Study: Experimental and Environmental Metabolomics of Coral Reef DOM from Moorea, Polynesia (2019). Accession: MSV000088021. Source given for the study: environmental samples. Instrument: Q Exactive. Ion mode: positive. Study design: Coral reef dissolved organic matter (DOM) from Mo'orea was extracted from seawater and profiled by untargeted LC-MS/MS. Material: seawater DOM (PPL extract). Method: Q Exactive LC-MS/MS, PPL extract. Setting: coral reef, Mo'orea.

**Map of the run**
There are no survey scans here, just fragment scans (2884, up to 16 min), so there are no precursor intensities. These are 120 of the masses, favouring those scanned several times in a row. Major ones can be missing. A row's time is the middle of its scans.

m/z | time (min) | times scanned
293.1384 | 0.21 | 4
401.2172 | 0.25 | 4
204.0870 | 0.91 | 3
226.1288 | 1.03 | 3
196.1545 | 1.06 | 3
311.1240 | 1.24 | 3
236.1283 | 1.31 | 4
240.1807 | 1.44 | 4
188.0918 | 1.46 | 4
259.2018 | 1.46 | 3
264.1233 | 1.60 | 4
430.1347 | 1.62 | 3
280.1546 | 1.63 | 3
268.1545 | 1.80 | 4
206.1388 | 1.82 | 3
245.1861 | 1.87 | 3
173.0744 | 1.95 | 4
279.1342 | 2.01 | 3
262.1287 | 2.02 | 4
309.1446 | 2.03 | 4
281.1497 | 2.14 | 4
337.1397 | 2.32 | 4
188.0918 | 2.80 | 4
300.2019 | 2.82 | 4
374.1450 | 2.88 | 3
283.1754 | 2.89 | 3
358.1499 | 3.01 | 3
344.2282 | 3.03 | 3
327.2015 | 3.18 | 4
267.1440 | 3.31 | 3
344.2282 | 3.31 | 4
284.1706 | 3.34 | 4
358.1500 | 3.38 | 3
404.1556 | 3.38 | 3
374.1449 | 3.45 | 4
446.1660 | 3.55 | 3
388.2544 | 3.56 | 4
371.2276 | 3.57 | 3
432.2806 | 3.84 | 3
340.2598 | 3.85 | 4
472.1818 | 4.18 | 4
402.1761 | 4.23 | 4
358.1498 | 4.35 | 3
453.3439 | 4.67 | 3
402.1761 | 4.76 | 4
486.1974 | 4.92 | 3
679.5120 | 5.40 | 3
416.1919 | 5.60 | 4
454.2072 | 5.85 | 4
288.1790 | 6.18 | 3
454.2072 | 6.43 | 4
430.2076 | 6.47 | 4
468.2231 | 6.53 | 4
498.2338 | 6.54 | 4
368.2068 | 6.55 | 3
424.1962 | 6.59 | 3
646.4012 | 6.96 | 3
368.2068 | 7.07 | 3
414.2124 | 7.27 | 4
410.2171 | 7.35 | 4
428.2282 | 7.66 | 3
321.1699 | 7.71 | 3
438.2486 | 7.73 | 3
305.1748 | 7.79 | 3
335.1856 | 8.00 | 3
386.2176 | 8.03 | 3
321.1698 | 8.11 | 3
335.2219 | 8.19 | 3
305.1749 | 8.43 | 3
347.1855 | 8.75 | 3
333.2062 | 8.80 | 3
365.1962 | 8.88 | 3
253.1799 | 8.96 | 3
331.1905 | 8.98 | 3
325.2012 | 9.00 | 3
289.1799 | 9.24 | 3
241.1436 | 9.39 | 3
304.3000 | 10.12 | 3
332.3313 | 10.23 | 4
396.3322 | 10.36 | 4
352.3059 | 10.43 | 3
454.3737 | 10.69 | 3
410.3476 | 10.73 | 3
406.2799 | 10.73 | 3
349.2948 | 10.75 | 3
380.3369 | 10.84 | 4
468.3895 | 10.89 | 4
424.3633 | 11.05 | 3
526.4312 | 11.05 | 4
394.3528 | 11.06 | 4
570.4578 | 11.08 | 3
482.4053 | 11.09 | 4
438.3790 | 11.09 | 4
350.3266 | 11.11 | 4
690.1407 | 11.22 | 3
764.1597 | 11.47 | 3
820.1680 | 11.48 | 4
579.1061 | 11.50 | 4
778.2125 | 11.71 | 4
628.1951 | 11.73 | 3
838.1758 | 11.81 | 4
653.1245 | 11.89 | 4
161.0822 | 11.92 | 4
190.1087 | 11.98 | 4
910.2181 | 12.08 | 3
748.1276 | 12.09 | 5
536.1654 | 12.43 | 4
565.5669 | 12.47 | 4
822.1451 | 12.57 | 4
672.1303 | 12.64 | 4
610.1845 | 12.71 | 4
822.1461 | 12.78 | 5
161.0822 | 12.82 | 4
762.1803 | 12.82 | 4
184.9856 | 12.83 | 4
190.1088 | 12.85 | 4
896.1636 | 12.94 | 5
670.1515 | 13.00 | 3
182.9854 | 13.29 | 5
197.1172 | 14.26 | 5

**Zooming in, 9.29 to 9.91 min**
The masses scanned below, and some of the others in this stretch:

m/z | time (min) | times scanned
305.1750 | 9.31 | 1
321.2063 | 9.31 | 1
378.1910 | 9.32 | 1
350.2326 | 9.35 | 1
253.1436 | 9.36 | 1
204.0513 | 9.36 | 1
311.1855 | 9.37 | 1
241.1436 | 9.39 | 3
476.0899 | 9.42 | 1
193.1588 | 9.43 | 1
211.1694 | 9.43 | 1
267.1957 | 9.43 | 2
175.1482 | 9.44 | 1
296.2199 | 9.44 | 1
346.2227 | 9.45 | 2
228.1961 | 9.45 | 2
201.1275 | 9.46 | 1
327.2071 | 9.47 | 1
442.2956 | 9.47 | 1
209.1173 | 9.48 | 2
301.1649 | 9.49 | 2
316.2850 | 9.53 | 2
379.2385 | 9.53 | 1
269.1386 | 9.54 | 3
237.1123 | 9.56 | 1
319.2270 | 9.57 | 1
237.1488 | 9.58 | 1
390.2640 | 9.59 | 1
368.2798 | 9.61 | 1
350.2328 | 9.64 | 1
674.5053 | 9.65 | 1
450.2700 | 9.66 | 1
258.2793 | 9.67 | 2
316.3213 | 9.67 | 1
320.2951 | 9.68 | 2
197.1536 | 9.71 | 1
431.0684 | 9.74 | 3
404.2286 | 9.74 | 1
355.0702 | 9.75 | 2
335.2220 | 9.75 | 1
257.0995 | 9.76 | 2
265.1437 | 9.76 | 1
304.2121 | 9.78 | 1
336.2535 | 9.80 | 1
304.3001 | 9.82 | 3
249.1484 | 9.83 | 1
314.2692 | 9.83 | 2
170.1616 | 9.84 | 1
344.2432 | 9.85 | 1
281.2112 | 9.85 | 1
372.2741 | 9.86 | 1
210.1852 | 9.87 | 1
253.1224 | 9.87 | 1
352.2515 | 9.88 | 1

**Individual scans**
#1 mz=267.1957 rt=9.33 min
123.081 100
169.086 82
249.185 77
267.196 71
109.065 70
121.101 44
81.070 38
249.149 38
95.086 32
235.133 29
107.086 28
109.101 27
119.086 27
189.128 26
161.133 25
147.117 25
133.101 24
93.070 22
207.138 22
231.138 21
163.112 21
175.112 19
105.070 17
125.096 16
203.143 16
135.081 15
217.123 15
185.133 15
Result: Composition C16H27O3+; not identified further.
Peak assignments:
  81.070 C6H9+
  93.070 C7H9+
  95.086 C7H11+
  105.070 C8H9+
  107.086 C8H11+
  109.065 C7H9O+
  109.101 C8H13+
  119.086 C9H11+
  121.101 C9H13+
  123.081 C8H11O+
  125.096 C8H13O+
  133.101 C10H13+
  135.081 C9H11O+
  147.117 C11H15+
  161.133 C12H17+
  163.112 C11H15O+
  169.086 C9H13O3+
  185.133 C14H17+
  189.128 C13H17O+
  203.143 C14H19O+
  207.138 C13H19O2+
  249.185 C16H25O2+
  267.196 C16H27O3+ precursor

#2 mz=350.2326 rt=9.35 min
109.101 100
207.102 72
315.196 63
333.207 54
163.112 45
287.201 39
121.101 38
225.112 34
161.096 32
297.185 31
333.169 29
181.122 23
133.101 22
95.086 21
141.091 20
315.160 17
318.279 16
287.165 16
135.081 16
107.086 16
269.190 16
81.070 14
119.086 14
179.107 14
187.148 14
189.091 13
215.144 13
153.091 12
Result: Ion C20H32NO4+, likely [M+NH4]+ of C20H28O4; structure open.
Peak assignments:
  81.070 C6H9+
  95.086 C7H11+
  107.086 C8H11+
  109.101 C8H13+
  119.086 C9H11+
  121.101 C9H13+
  133.101 C10H13+
  135.081 C9H11O+
  141.091 C8H13O2+
  153.091 C9H13O2+
  161.096 C11H13O+
  163.112 C11H15O+
  179.107 C11H15O2+
  181.122 C11H17O2+
  187.148 C14H19+
  189.091 C12H13O2+
  207.102 C12H15O3+
  215.144 C15H19O+
  225.112 C12H17O4+
  269.190 C19H25O+
  287.165 C18H23O3+
  287.201 C19H27O2+
  297.185 C20H25O2+
  315.196 C20H27O3+
  333.207 C20H29O4+

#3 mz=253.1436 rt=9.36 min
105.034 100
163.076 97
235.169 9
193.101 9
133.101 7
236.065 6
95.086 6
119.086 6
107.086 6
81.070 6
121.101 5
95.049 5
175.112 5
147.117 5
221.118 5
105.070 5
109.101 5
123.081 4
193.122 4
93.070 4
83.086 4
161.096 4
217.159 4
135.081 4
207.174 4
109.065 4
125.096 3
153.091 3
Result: Ion C14H21O4+, likely [M+H]+ of C14H20O4; structure open. Class: Benzene and substituted derivatives.
Peak assignments:
  81.070 C6H9+
  83.086 C6H11+
  93.070 C7H9+
  95.049 C6H7O+
  95.086 C7H11+
  105.034 C7H5O+
  105.070 C8H9+
  107.086 C8H11+
  109.101 C8H13+
  119.086 C9H11+
  121.101 C9H13+
  123.081 C8H11O+
  133.101 C10H13+
  147.117 C11H15+
  163.076 C10H11O2+
  175.112 C12H15O+
  193.122 C12H17O2+
  221.118 C13H17O3+
Candidates for C14H20O4 [M+H]+, with the chance of each:
  1-(1-methoxypropan-2-yloxy)propan-2-yl benzoate, COCC(C)OCC(C)OC(=O)c1ccccc1 (0.09)
  3-(3-methoxypropoxy)propyl benzoate, COCCCOCCCOC(=O)c1ccccc1 (0.07)
  2-(2-methoxypropoxy)propyl benzoate, COC(C)COC(C)COC(=O)c1ccccc1 (0.05)
  something else (0.79)

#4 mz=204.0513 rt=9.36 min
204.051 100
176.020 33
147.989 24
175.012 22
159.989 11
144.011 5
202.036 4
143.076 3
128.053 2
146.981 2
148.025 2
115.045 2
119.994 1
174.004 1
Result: Best ion formula, uncertain: C8H14NOS2+.
Peak assignments:
  119.994 C3H6NS2+
  128.053 C6H10NS+
  147.989 C4H6NOS2+
  148.025 C5H10NS2+
  159.989 C5H6NOS2+
  174.004 C6H8NOS2+
  176.020 C6H10NOS2+
  204.051 C8H14NOS2+ precursor

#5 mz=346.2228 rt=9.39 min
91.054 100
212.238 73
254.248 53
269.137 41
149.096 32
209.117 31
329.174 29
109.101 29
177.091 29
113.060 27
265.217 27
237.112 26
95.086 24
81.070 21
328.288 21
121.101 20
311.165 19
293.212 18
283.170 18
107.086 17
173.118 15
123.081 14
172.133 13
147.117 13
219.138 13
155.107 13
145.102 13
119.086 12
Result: Best ion formula, uncertain: C17H32NO6+.
Peak assignments:
  81.070 C6H9+
  91.054 C7H7+
  95.086 C7H11+
  107.086 C8H11+
  109.101 C8H13+
  113.060 C6H9O2+
  119.086 C9H11+
  121.101 C9H13+
  123.081 C8H11O+
  145.102 C11H13+
  147.117 C11H15+
  149.096 C10H13O+
  155.107 C9H15O2+
  172.133 C9H18NO2+
  173.118 C9H17O3+
  177.091 C11H13O2+
  212.238 C14H30N+
  219.138 C14H19O2+

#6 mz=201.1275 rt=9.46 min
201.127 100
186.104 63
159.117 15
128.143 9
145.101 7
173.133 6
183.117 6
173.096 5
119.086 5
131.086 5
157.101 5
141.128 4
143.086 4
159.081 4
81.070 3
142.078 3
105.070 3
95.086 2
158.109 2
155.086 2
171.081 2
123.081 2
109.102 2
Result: Composition C14H17O+; not identified further.
Peak assignments:
  81.070 C6H9+
  105.070 C8H9+
  119.086 C9H11+
  131.086 C10H11+
  143.086 C11H11+
  145.101 C11H13+
  157.101 C12H13+
  159.081 C11H11O+
  159.117 C12H15+
  173.096 C12H13O+
  173.133 C13H17+
  183.117 C14H15+
  186.104 C13H14O+•
  201.127 C14H17O+ precursor

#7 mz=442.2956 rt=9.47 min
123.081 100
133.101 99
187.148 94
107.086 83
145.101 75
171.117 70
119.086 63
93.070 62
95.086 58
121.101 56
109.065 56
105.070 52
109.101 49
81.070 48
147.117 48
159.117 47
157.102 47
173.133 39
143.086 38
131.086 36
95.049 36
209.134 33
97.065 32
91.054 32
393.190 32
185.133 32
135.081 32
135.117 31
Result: Composition C27H40NO4+; not identified further.
Peak assignments:
  81.070 C6H9+
  91.054 C7H7+
  93.070 C7H9+
  95.049 C6H7O+
  95.086 C7H11+
  97.065 C6H9O+
  105.070 C8H9+
  107.086 C8H11+
  109.065 C7H9O+
  109.101 C8H13+
  119.086 C9H11+
  121.101 C9H13+
  123.081 C8H11O+
  131.086 C10H11+
  133.101 C10H13+
  135.081 C9H11O+
  135.117 C10H15+
  143.086 C11H11+
  145.101 C11H13+
  147.117 C11H15+
  157.102 C12H13+
  159.117 C12H15+
  171.117 C13H15+
  173.133 C13H17+
  185.133 C14H17+
  187.148 C14H19+

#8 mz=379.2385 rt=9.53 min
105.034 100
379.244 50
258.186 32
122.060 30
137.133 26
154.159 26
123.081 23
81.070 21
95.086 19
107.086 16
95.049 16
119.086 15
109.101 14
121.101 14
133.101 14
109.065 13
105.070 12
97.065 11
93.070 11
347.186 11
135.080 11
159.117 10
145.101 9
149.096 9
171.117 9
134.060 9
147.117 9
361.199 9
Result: Candidate ion formulas, none certain: C24H31N2O2+, score 0.67. If C24H31N2O2+: fragments: 258.186 C17H24NO+, 171.117 C13H15+, 159.117 C12H15+, 154.159 C10H20N+, 149.096 C10H13O+, 147.117 C11H15+, 145.101 C11H13+, 137.133 C10H17+, 135.080 C9H11O+, 134.060 C8H8NO+, 133.101 C10H13+, 123.081 C8H11O+, 122.060 C7H8NO+, 121.101 C9H13+, 119.086 C9H11+, 109.101 C8H13+, 109.065 C7H9O+, 107.086 C8H11+, 105.070 C8H9+, 105.034 C7H5O+, 97.065 C6H9O+, 95.086 C7H11+, 95.049 C6H7O+, 93.070 C7H9+, 81.070 C6H9+. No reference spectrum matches.

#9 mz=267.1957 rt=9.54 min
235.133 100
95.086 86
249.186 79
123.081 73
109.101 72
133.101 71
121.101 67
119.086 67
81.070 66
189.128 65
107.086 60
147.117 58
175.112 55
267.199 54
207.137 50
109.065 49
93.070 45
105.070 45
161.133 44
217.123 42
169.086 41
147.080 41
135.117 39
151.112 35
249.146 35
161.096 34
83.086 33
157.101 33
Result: Losses from the precursor: H2O to 249.186. By mass alone: 161.133 C12H17+, 151.112 C10H15O+, 147.117 C11H15+, 135.117 C10H15+, 133.101 C10H13+, 123.081 C8H11O+, 121.101 C9H13+, 119.086 C9H11+, 109.101 C8H13+, 109.065 C7H9O+, 107.086 C8H11+, 105.070 C8H9+, 95.086 C7H11+, 93.070 C7H9+, 83.086 C6H11+, 81.070 C6H9+. Formula: undetermined. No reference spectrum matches.

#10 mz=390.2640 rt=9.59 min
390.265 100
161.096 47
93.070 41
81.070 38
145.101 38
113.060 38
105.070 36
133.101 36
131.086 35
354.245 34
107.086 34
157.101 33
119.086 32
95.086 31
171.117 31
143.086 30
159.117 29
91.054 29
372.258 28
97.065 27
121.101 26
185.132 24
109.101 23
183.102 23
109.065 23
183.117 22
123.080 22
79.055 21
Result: Composition C23H36NO4+; not identified further.
Peak assignments:
  79.055 C6H7+
  81.070 C6H9+
  91.054 C7H7+
  93.070 C7H9+
  95.086 C7H11+
  97.065 C6H9O+
  105.070 C8H9+
  107.086 C8H11+
  109.065 C7H9O+
  109.101 C8H13+
  113.060 C6H9O2+
  119.086 C9H11+
  121.101 C9H13+
  123.080 C8H11O+
  131.086 C10H11+
  133.101 C10H13+
  143.086 C11H11+
  145.101 C11H13+
  157.101 C12H13+
  159.117 C12H15+
  161.096 C11H13O+
  171.117 C13H15+
  183.102 C10H15O3+
  183.117 C14H15+
  185.132 C14H17+
  390.265 C23H36NO4+ precursor

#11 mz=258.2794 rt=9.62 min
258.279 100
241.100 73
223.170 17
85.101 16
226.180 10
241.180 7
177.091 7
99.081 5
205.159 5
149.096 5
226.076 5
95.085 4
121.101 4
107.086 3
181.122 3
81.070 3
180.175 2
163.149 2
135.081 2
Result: Best ion formula, uncertain: C16H36NO+. A better scan would help confirm this.

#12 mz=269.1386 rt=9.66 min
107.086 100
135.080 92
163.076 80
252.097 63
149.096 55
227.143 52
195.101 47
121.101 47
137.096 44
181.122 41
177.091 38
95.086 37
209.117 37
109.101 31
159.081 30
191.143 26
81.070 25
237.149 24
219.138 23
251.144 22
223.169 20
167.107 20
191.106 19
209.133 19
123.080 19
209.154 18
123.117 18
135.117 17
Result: Best ion formula, uncertain: C14H21O5+.
Peak assignments:
  81.070 C6H9+
  95.086 C7H11+
  107.086 C8H11+
  109.101 C8H13+
  121.101 C9H13+
  123.080 C8H11O+
  123.117 C9H15+
  135.080 C9H11O+
  135.117 C10H15+
  137.096 C9H13O+
  149.096 C10H13O+
  159.081 C11H11O+
  163.076 C10H11O2+
  167.107 C10H15O2+
  177.091 C11H13O2+
  181.122 C11H17O2+
  191.106 C12H15O2+
  191.143 C13H19O+
  195.101 C11H15O3+
  209.117 C12H17O3+
Candidates for C14H20O5 [M+H]+, with the chance of each:
  COC(=O)C1CC2(C)C(=O)C(C)C1CC2OC(C)=O (0.15)
  COC(=O)CC=CCC1C(=O)CCC1CC(=O)OC (0.07)
  COC(=O)C1CC(C)(C)C1(C=CC(C)=O)OC(C)=O (0.06)
  something else (0.72)

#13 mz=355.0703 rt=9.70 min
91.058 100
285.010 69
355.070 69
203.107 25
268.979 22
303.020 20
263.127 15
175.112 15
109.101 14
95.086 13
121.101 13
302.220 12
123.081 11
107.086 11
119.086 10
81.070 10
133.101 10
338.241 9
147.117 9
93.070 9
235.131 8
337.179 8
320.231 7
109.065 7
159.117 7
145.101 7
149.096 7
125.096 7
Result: By mass alone: 149.096 C10H13O+, 147.117 C11H15+, 145.101 C11H13+, 133.101 C10H13+, 125.096 C8H13O+, 123.081 C8H11O+, 121.101 C9H13+, 119.086 C9H11+, 109.101 C8H13+, 109.065 C7H9O+, 107.086 C8H11+, 95.086 C7H11+, 93.070 C7H9+, 81.070 C6H9+. Formula: undetermined. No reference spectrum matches.

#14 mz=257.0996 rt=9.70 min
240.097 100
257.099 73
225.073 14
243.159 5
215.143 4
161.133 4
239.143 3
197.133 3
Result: Ion C16H17OS+, likely [M+H]+ of C16H16OS; structure open.
Peak assignments:
  225.073 C15H13S+
  240.097 C16H16S+•
  257.099 C16H17OS+ precursor
Candidates for C16H16OS [M+H]+, with the chance of each:
  3-ethyl-8-methyl-6H-benzo[c]thiochromene 5-oxide, CCc1ccc2c(c1)S(=O)Cc1cc(C)ccc1-2 (0.04)
  2,9,9-trimethylthioxanthene 10-oxide, Cc1ccc2c(c1)C(C)(C)c1ccccc1S2=O (0.03)
  CCc1ccc2c(c1)S(=O)c1cc(CC)ccc1-2 (in silico) (0.03)
  something else (0.90)

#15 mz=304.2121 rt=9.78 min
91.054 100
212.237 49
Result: Composition C15H30NO5+; not identified further. A better scan would help confirm this.
Peak assignments:
  91.054 C7H7+

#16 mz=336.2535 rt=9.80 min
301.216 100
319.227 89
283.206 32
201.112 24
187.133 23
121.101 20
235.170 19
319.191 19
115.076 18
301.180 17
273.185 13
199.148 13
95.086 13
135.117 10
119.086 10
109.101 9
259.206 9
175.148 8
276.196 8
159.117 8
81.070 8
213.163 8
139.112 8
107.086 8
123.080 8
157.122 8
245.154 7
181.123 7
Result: Composition C20H34NO3+; not identified further.
Peak assignments:
  81.070 C6H9+
  95.086 C7H11+
  107.086 C8H11+
  109.101 C8H13+
  115.076 C6H11O2+
  119.086 C9H11+
  121.101 C9H13+
  123.080 C8H11O+
  135.117 C10H15+
  139.112 C9H15O+
  157.122 C9H17O2+
  159.117 C12H15+
  175.148 C13H19+
  181.123 C11H17O2+
  187.133 C10H19O3+
  235.170 C15H23O2+
  259.206 C18H27O+
  273.185 C18H25O2+
  276.196 C17H26NO2+
  283.206 C20H27O+
  301.216 C20H29O2+
  319.227 C20H31O3+

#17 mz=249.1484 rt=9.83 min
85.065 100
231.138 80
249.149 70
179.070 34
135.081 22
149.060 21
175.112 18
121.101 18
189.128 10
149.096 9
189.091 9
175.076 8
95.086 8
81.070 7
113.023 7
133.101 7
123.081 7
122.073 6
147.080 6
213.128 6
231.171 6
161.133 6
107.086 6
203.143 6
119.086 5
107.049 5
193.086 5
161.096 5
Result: Composition C15H21O3+; not identified further.
Peak assignments:
  81.070 C6H9+
  85.065 C5H9O+
  95.086 C7H11+
  107.049 C7H7O+
  107.086 C8H11+
  113.023 C5H5O3+
  119.086 C9H11+
  121.101 C9H13+
  123.081 C8H11O+
  133.101 C10H13+
  135.081 C9H11O+
  147.080 C10H11O+
  149.060 C9H9O2+
  149.096 C10H13O+
  161.096 C11H13O+
  161.133 C12H17+
  175.076 C11H11O2+
  175.112 C12H15O+
  179.070 C10H11O3+
  189.091 C12H13O2+
  189.128 C13H17O+
  193.086 C11H13O3+
  203.143 C14H19O+
  213.128 C15H17O+
  231.138 C15H19O2+
  249.149 C15H21O3+ precursor

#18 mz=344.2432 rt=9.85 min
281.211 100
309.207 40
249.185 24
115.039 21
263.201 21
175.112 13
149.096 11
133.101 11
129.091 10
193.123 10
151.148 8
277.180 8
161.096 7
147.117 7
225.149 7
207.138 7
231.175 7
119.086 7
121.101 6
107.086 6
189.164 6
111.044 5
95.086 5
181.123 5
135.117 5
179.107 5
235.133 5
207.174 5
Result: Ion C18H34NO5+, likely [M+NH4]+ of C18H30O5; structure open.
Peak assignments:
  95.086 C7H11+
  107.086 C8H11+
  111.044 C6H7O2+
  115.039 C5H7O3+
  119.086 C9H11+
  121.101 C9H13+
  129.091 C7H13O2+
  133.101 C10H13+
  135.117 C10H15+
  147.117 C11H15+
  149.096 C10H13O+
  151.148 C11H19+
  161.096 C11H13O+
  175.112 C12H15O+
  179.107 C11H15O2+
  181.123 C11H17O2+
  189.164 C14H21+
  207.174 C14H23O+
  225.149 C13H21O3+
  231.175 C16H23O+
  249.185 C16H25O2+
  263.201 C17H27O2+
  277.180 C17H25O3+
  281.211 C17H29O3+
  309.207 C18H29O4+

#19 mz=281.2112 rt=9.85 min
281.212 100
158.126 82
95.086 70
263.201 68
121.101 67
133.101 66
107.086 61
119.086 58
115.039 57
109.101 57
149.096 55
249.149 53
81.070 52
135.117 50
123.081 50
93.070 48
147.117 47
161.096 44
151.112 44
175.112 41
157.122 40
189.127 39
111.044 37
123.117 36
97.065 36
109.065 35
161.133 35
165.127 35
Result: Ion C17H29O3+, likely [M+H]+ of C17H28O3; structure open.
Peak assignments:
  81.070 C6H9+
  93.070 C7H9+
  95.086 C7H11+
  97.065 C6H9O+
  107.086 C8H11+
  109.065 C7H9O+
  109.101 C8H13+
  111.044 C6H7O2+
  115.039 C5H7O3+
  119.086 C9H11+
  121.101 C9H13+
  123.081 C8H11O+
  123.117 C9H15+
  133.101 C10H13+
  135.117 C10H15+
  147.117 C11H15+
  149.096 C10H13O+
  151.112 C10H15O+
  157.122 C9H17O2+
  161.133 C12H17+
  165.127 C11H17O+
  263.201 C17H27O2+
  281.212 C17H29O3+ precursor

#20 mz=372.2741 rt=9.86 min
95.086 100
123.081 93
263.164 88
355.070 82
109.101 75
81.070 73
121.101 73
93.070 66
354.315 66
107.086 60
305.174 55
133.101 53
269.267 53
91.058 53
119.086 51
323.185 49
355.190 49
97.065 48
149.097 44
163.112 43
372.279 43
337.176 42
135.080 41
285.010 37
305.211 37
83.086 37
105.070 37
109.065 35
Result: Ion C20H38NO5+, likely [M+NH4]+ of C20H34O5; structure open.
Peak assignments:
  81.070 C6H9+
  83.086 C6H11+
  93.070 C7H9+
  95.086 C7H11+
  97.065 C6H9O+
  105.070 C8H9+
  107.086 C8H11+
  109.065 C7H9O+
  109.101 C8H13+
  119.086 C9H11+
  121.101 C9H13+
  123.081 C8H11O+
  133.101 C10H13+
  135.080 C9H11O+
  149.097 C10H13O+
  163.112 C11H15O+
  305.211 C19H29O3+
  372.279 C20H38NO5+ precursor

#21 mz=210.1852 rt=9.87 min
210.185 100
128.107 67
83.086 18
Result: Ion C13H24NO+, likely [M+H]+ of C13H23NO; structure open.
Peak assignments:
  83.086 C6H11+
  128.107 C7H14NO+
  210.185 C13H24NO+ precursor
Candidates for C13H23NO [M+H]+, with the chance of each:
  N,N-dicyclohexylformamide, O=CN(C1CCCCC1)C1CCCCC1 (0.40)
  N-cyclohexylcyclohexanecarboxamide, O=C(NC1CCCCC1)C1CCCCC1 (0.07)
  something else (0.53)

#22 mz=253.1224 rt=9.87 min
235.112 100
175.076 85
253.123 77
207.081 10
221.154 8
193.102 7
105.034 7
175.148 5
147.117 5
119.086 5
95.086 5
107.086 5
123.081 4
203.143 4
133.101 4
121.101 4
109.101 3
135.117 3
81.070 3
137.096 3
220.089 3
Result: Ion C17H17O2+, likely [M+H]+ of C17H16O2; structure open.
Peak assignments:
  95.086 C7H11+
  105.034 C7H5O+
  107.086 C8H11+
  119.086 C9H11+
  175.076 C11H11O2+
  193.102 C15H13+
  207.081 C15H11O+
  235.112 C17H15O+
  253.123 C17H17O2+ precursor

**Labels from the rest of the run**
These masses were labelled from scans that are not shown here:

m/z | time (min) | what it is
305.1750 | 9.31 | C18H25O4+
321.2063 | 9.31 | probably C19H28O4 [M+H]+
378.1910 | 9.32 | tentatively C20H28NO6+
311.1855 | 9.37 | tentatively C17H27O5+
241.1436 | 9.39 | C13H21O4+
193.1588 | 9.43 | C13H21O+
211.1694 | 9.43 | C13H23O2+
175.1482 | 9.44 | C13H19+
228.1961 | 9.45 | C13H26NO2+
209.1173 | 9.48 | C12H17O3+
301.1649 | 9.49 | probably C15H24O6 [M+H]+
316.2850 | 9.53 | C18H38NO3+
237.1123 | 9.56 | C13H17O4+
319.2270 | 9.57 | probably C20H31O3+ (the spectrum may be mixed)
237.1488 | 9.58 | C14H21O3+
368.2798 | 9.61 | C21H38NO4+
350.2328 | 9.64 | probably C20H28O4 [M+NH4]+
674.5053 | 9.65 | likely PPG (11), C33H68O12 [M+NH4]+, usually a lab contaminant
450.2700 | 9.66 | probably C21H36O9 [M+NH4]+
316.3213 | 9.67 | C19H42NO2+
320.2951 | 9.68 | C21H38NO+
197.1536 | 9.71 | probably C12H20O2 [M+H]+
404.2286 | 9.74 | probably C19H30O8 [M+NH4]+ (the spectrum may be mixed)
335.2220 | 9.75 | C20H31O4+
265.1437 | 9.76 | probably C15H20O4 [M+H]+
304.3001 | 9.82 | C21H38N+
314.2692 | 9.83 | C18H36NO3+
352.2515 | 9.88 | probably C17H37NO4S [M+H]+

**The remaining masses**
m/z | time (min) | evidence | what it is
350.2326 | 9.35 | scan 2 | probably C20H28O4 [M+NH4]+
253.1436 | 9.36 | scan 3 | probably C14H20O4 [M+H]+
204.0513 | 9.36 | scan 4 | tentatively C8H14NOS2+
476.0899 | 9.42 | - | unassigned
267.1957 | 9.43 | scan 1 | C16H27O3+
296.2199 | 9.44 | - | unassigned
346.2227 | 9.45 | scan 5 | tentatively C17H32NO6+
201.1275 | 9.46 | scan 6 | C14H17O+
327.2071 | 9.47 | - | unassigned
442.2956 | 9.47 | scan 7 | C27H40NO4+
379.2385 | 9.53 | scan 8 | unassigned
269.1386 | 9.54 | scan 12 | tentatively C14H21O5+
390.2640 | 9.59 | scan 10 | C23H36NO4+
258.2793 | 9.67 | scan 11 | tentatively C16H36NO+
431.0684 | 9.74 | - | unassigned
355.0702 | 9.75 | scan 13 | unassigned
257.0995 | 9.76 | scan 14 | probably C16H16OS [M+H]+
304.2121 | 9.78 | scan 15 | probably C15H30NO5+
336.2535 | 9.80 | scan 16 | C20H34NO3+
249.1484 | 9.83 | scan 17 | C15H21O3+
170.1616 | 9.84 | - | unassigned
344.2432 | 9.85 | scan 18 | probably C18H30O5 [M+NH4]+
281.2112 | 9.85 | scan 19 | probably C17H28O3 [M+H]+
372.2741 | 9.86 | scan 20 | probably C20H34O5 [M+NH4]+
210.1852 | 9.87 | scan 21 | probably C13H23NO [M+H]+
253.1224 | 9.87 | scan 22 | probably C17H16O2 [M+H]+